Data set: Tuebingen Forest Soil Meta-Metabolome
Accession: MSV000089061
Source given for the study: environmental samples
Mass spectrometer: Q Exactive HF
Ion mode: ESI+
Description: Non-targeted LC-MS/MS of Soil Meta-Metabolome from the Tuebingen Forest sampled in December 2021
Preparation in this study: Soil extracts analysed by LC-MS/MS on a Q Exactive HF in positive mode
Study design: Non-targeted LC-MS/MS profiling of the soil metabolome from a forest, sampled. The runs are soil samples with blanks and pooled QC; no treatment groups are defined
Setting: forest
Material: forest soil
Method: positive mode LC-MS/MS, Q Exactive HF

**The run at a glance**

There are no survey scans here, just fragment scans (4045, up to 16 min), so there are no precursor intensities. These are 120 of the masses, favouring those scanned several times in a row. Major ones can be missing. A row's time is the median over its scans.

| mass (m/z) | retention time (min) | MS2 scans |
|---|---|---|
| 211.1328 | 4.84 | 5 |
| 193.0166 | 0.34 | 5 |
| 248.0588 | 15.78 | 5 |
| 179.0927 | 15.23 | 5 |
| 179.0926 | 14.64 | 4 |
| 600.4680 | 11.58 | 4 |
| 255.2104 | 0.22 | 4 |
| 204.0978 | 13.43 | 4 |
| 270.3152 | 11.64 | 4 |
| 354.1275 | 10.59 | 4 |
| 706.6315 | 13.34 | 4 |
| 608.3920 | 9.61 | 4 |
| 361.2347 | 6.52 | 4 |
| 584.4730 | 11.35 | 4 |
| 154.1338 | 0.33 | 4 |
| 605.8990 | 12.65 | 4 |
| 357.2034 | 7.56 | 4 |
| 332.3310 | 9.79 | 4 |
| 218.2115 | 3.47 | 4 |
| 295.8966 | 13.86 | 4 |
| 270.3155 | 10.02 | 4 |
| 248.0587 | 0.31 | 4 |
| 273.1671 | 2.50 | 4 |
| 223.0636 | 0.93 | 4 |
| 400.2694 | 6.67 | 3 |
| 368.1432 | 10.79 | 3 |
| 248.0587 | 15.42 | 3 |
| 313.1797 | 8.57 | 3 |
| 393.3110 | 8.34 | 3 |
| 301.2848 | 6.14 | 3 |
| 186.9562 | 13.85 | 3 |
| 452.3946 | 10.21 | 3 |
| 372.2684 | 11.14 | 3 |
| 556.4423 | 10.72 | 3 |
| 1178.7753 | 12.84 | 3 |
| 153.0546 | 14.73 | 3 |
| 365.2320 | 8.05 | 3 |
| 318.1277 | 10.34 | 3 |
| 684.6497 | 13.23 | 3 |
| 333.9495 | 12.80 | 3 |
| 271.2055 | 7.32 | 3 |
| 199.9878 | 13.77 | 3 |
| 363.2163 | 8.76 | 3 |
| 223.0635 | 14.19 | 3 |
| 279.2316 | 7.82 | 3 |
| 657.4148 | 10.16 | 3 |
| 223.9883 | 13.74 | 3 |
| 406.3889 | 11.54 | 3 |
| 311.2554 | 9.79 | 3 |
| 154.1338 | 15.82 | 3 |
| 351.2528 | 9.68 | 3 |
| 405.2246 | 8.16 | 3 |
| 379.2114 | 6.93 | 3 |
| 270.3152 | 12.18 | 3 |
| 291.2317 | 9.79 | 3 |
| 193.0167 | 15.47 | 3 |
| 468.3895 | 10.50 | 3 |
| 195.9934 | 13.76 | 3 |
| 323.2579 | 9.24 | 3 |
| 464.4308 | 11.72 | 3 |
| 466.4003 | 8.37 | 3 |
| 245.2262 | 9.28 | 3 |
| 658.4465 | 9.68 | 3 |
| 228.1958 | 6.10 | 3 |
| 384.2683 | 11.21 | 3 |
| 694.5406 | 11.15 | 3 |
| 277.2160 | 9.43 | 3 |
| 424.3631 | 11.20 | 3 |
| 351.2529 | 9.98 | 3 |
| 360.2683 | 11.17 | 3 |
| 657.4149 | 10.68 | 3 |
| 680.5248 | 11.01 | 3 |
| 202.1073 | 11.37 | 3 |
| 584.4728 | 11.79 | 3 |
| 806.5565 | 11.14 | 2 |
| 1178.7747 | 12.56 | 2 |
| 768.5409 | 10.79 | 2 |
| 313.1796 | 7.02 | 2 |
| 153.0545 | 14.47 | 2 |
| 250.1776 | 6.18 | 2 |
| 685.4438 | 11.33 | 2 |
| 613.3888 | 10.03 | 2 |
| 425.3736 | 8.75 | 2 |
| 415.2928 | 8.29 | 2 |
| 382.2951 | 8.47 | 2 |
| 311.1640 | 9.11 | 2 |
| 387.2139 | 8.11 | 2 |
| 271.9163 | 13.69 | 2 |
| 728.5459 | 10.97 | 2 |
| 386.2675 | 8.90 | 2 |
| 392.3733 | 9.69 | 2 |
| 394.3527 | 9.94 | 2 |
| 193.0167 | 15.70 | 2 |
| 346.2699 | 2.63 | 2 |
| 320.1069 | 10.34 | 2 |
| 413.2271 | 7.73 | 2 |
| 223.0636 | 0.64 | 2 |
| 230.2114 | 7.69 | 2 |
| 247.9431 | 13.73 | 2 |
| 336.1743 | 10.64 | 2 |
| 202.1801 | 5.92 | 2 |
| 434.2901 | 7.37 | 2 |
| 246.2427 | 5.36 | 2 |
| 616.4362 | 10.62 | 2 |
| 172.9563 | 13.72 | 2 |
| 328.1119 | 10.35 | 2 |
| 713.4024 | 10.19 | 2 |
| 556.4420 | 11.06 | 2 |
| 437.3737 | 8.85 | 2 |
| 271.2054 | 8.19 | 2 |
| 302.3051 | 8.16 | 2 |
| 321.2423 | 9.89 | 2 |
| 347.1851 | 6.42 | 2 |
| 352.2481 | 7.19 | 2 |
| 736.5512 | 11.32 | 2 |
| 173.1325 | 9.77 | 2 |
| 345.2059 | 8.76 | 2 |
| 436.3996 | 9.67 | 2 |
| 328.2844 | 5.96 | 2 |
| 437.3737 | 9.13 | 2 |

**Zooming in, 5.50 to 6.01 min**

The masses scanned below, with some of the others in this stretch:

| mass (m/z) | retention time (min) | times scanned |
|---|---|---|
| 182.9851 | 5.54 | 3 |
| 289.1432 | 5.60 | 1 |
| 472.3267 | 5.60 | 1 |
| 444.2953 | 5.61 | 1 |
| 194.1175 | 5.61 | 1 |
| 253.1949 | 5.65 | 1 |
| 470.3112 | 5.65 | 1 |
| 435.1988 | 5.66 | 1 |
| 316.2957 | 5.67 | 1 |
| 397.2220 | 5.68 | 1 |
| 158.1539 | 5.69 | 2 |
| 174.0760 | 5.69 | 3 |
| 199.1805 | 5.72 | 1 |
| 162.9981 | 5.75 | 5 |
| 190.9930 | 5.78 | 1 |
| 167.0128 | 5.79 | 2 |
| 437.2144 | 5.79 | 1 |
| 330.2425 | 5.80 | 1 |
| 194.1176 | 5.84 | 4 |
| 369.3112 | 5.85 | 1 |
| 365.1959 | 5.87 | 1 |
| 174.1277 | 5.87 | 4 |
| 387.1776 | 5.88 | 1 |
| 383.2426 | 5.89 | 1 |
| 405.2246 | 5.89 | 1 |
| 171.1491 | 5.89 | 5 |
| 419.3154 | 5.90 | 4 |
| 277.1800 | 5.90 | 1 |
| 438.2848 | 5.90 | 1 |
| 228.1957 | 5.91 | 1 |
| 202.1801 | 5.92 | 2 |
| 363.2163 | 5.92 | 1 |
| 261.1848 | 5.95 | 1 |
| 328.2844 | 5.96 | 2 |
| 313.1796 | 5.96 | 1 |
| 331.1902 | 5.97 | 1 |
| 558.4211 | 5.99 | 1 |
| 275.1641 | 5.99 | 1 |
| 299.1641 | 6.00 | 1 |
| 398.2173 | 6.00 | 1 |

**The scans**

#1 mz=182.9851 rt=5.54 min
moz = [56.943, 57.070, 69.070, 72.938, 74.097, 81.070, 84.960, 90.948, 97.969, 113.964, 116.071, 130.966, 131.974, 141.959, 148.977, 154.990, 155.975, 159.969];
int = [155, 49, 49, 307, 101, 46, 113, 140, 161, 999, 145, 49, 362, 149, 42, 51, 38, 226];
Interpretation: Reads as inorganic or metal-containing ion.

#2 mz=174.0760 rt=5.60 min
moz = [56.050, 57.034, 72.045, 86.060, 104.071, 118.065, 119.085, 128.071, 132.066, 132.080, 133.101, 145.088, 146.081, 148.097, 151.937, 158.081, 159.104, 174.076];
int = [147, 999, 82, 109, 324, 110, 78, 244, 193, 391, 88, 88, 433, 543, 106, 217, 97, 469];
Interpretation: The ion is C7H12NO4+.

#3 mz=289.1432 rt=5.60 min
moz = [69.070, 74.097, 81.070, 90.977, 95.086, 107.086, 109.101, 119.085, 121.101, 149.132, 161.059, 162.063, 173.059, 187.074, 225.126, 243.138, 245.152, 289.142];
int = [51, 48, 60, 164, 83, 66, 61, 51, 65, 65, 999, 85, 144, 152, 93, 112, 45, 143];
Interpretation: [M+H]+ of C17H20O4; best candidate, uncertain: CC1(C(=O)O)CCCC2(C)c3ccc(O)cc3C(=O)CC12. Class: Prenol lipids.
Possible structures for C17H20O4 [M+H]+ (probability):
  CC1(C(=O)O)CCCC2(C)c3ccc(O)cc3C(=O)CC12, p=0.61
  CC1(C(=O)O)CCCC2(C)c3cc(O)ccc3C(=O)CC12 (in silico), p=0.03
  something else, p=0.36

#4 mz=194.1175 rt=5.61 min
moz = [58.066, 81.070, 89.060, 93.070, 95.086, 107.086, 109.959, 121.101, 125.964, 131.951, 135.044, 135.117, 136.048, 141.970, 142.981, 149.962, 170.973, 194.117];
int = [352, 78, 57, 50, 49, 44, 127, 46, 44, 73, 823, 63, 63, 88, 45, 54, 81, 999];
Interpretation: The ion is C11H16NO2+.

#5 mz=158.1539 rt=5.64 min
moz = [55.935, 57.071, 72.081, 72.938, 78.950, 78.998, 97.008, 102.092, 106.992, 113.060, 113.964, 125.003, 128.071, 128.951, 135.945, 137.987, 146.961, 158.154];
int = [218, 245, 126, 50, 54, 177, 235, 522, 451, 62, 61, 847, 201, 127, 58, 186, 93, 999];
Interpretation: The ion is C9H20NO+.

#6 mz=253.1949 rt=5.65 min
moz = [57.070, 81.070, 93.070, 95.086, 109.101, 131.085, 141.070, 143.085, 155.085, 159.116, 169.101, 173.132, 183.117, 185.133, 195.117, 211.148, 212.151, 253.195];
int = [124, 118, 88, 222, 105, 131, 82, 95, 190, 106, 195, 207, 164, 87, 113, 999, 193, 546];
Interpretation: The ion is C19H25+. A better scan would help confirm this.

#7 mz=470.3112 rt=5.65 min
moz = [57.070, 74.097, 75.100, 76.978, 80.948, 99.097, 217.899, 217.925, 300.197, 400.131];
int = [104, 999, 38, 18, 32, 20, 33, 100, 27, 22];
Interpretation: Tentative formulas, best first: C25H44NO7+ 0.23. By mass alone: 74.097 C4H12N+.

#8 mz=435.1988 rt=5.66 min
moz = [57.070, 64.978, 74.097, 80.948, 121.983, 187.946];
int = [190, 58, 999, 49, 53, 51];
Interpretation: The ion is C21H32NaO8+. Another ion of the same compound would help confirm this. Some main peaks are unassigned, so the spectrum may be mixed.

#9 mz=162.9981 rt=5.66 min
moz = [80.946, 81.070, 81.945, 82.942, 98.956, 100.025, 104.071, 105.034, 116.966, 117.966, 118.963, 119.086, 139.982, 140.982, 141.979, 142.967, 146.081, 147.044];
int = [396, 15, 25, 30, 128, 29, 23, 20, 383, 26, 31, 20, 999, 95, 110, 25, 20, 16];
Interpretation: Reads as inorganic or metal-containing ion.

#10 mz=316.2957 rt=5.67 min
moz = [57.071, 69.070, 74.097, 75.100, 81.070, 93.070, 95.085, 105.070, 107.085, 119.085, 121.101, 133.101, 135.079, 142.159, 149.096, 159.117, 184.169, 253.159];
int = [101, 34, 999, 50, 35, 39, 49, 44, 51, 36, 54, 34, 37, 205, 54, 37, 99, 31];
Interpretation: Tentative formulas, best first: C17H38N3O2+ 0.38. By mass alone: 142.159 C9H20N+, 107.085 C8H11+, 74.097 C4H12N+.

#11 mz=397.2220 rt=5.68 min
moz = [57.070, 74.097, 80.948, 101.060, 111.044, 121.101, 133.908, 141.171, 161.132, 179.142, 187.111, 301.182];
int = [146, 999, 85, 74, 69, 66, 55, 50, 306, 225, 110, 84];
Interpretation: Tentative composition C21H33O7+. A better scan would help confirm this. Some main peaks are unassigned, so the spectrum may be mixed.

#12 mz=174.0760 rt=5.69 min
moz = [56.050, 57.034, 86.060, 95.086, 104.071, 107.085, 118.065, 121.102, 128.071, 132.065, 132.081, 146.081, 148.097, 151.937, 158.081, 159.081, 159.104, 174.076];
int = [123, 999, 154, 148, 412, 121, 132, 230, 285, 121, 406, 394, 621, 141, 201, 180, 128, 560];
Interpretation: The ion is C7H12NO4+.

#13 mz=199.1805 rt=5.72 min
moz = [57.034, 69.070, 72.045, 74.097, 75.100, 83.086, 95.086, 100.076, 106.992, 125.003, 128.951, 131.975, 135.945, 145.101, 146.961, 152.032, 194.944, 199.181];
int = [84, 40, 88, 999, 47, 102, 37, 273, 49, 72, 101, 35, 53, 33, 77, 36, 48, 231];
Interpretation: Likely formula C11H22N2O ([M+H]+, ion C11H23N2O+).
Possible structures for C11H22N2O [M+H]+ (probability):
  3-cyclohexyl-1,1-diethylurea, CCN(CC)C(=O)NC1CCCCC1, p=0.45
  something else, p=0.55

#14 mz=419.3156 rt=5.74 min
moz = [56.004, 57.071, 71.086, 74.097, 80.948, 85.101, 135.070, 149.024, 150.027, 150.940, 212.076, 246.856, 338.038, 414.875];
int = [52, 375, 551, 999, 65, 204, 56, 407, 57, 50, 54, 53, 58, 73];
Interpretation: Likely formula C26H42O4 ([M+H]+, ion C26H43O4+). Class: Benzene and substituted derivatives.

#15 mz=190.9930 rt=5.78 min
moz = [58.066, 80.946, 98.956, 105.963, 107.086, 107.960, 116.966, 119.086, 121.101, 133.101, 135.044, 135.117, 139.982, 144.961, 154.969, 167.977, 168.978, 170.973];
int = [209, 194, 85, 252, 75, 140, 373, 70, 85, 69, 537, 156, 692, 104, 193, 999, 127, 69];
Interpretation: Reads as inorganic or metal-containing ion.

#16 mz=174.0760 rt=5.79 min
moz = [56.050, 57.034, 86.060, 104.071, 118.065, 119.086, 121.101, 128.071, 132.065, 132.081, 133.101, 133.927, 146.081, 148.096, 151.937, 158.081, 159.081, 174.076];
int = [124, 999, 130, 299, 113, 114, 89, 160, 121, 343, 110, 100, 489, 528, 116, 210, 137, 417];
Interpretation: The ion is C7H12NO4+.

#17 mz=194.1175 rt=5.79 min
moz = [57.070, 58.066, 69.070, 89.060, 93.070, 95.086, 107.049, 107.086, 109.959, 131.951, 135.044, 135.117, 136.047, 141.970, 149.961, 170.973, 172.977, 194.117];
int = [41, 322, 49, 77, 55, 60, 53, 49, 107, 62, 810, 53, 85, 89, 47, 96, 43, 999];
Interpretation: The ion is C11H16NO2+.

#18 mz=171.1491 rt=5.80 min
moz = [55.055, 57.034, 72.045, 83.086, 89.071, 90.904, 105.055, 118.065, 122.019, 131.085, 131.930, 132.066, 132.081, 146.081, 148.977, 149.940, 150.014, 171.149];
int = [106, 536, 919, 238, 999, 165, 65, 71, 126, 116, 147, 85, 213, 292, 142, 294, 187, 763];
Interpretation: Likely formula C9H18N2O ([M+H]+, ion C9H19N2O+).

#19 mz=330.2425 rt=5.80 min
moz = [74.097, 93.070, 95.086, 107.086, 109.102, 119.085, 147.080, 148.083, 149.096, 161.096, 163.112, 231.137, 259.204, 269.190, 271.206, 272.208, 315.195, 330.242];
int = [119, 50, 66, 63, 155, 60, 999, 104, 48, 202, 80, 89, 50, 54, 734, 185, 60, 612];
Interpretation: Tentative composition C21H32NO2+.

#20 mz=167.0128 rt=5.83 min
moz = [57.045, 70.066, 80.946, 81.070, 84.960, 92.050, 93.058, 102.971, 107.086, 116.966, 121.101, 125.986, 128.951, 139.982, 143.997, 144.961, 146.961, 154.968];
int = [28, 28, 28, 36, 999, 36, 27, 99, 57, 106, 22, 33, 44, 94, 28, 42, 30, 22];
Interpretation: Reads as inorganic or metal-containing ion.

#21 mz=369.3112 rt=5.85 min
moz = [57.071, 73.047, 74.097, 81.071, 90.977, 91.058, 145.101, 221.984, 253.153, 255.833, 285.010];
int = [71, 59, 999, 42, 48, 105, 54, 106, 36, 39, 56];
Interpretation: The ion is C21H41N2O3+. Another ion of the same compound would help confirm this.

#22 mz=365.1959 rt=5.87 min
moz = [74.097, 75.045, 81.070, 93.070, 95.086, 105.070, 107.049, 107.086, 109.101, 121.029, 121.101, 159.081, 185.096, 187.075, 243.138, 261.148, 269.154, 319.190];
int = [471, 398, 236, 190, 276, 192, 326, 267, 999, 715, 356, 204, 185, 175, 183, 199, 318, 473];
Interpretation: Likely formula C20H28O6 ([M+H]+, ion C20H29O6+).
Possible structures for C20H28O6 [M+H]+ (probability):
  COC(=O)C1(C)CCCC2(C)C1CCC1(O)OC12CCC1=CCOC1=O, p=0.16
  something else, p=0.84

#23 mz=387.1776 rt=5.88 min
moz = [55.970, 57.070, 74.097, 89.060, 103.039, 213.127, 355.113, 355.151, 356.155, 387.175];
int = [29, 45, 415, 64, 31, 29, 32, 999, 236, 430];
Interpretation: Comes out with scan 22, and together they fit one molecule, C20H28O6, as [M+H]+ there and [M+Na]+ here. That would make the ion C20H28NaO6+.

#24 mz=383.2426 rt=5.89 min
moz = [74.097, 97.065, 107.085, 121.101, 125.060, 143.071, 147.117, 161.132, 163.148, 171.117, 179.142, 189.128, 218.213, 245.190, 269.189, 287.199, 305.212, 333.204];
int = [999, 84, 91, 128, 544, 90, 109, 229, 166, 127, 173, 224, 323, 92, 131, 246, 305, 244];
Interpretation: Likely formula C21H34O6 ([M+H]+, ion C21H35O6+).

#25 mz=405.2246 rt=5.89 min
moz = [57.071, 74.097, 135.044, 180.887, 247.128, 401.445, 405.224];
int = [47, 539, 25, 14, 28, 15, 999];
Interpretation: The ion is C21H34NaO6+. A better scan would help confirm this.

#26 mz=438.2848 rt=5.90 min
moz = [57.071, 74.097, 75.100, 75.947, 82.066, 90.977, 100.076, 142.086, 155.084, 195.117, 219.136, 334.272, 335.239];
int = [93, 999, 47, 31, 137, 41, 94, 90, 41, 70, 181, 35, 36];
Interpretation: Tentative composition C24H40NO6+.

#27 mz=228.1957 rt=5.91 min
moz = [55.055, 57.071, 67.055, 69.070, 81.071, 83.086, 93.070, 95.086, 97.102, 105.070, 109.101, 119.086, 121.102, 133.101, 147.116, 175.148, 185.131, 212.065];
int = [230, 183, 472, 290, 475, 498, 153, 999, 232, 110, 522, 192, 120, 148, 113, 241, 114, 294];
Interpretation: The ion is C13H26NO2+.

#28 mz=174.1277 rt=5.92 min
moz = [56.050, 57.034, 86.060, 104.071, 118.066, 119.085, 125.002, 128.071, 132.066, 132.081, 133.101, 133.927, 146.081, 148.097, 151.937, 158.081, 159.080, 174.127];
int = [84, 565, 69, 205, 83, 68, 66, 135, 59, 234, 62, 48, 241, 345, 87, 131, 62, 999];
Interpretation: Tentative composition C12H16N+. Some main peaks are unassigned, so the spectrum may be mixed.

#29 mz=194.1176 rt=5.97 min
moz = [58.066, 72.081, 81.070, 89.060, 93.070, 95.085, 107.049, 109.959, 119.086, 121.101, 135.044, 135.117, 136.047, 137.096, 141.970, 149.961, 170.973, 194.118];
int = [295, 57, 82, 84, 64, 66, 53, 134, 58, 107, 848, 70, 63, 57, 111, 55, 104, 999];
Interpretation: The ion is C11H16NO2+.

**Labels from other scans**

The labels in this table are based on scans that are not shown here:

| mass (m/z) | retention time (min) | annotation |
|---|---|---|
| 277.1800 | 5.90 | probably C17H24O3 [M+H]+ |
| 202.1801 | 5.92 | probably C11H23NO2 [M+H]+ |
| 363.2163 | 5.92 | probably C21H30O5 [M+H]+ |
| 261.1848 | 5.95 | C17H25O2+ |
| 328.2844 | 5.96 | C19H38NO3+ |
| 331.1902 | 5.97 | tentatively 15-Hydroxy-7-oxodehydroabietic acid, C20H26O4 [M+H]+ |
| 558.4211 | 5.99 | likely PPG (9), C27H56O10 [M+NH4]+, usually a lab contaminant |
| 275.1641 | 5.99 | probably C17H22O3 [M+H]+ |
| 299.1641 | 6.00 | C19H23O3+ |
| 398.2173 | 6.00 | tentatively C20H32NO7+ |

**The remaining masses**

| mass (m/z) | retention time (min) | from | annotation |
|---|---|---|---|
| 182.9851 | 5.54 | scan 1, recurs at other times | probably an inorganic or metal-containing ion (perhaps background, or a peak's tail) |
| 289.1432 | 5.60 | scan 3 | tentatively CC1(C(=O)O)CCCC2(C)c3ccc(O)cc3C(=O)CC12, C17H20O4 [M+H]+ |
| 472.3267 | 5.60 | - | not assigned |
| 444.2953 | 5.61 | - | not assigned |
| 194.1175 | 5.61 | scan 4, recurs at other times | C11H16NO2+ (perhaps background, or a peak's tail) |
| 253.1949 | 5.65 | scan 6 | probably C19H25+ |
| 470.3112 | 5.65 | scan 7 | not assigned |
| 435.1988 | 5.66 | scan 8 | probably C21H32NaO8+ (the spectrum may be mixed) |
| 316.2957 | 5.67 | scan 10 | not assigned |
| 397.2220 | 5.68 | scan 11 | tentatively C21H33O7+ (the spectrum may be mixed) |
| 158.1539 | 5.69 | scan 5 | probably C9H20NO+ |
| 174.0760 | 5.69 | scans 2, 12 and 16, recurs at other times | C7H12NO4+ (perhaps background, or a peak's tail) |
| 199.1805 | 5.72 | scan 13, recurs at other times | probably C11H22N2O [M+H]+ (perhaps background, or a peak's tail) |
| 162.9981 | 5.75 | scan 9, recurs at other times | probably an inorganic or metal-containing ion (perhaps background, or a peak's tail) |
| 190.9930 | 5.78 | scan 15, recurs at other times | probably an inorganic or metal-containing ion (perhaps background, or a peak's tail) |
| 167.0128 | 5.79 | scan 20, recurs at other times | probably an inorganic or metal-containing ion (perhaps background, or a peak's tail) |
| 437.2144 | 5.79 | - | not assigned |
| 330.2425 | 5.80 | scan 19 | tentatively C21H32NO2+ |
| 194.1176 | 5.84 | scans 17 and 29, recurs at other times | C11H16NO2+ (perhaps background, or a peak's tail) |
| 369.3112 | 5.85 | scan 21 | probably C21H41N2O3+ |
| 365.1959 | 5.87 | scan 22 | probably C20H28O6 [M+H]+ |
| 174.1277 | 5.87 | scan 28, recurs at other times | tentatively C12H16N+ (the spectrum may be mixed) (perhaps background, or a peak's tail) |
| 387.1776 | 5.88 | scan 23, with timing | probably [M+Na]+ of the molecule that gives 365.1959 (C20H28O6) |
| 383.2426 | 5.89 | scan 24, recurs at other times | probably C21H34O6 [M+H]+ (perhaps background, or a peak's tail) |
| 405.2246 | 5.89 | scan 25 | probably C21H34NaO6+ |
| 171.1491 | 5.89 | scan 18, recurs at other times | probably C9H18N2O [M+H]+ (perhaps background, or a peak's tail) |
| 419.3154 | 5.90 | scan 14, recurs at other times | probably C26H42O4 [M+H]+ (perhaps background, or a peak's tail) |
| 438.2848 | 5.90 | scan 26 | tentatively C24H40NO6+ |
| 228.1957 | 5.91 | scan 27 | C13H26NO2+ |
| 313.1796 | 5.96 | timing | probably [M+H-H2O]+ of the molecule that gives 331.1902 (tentatively 15-Hydroxy-7-oxodehydroabietic acid) |

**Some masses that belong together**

- At 5.87 min, 2 masses probably come from one molecule, C20H28O6: 365.1959 [M+H]+ and 387.1776 [M+Na]+.
- At 5.97 min, 2 masses probably come from one molecule, tentatively 15-Hydroxy-7-oxodehydroabietic acid (C20H26O4): 331.1902 [M+H]+ and 313.1796 [M+H-H2O]+.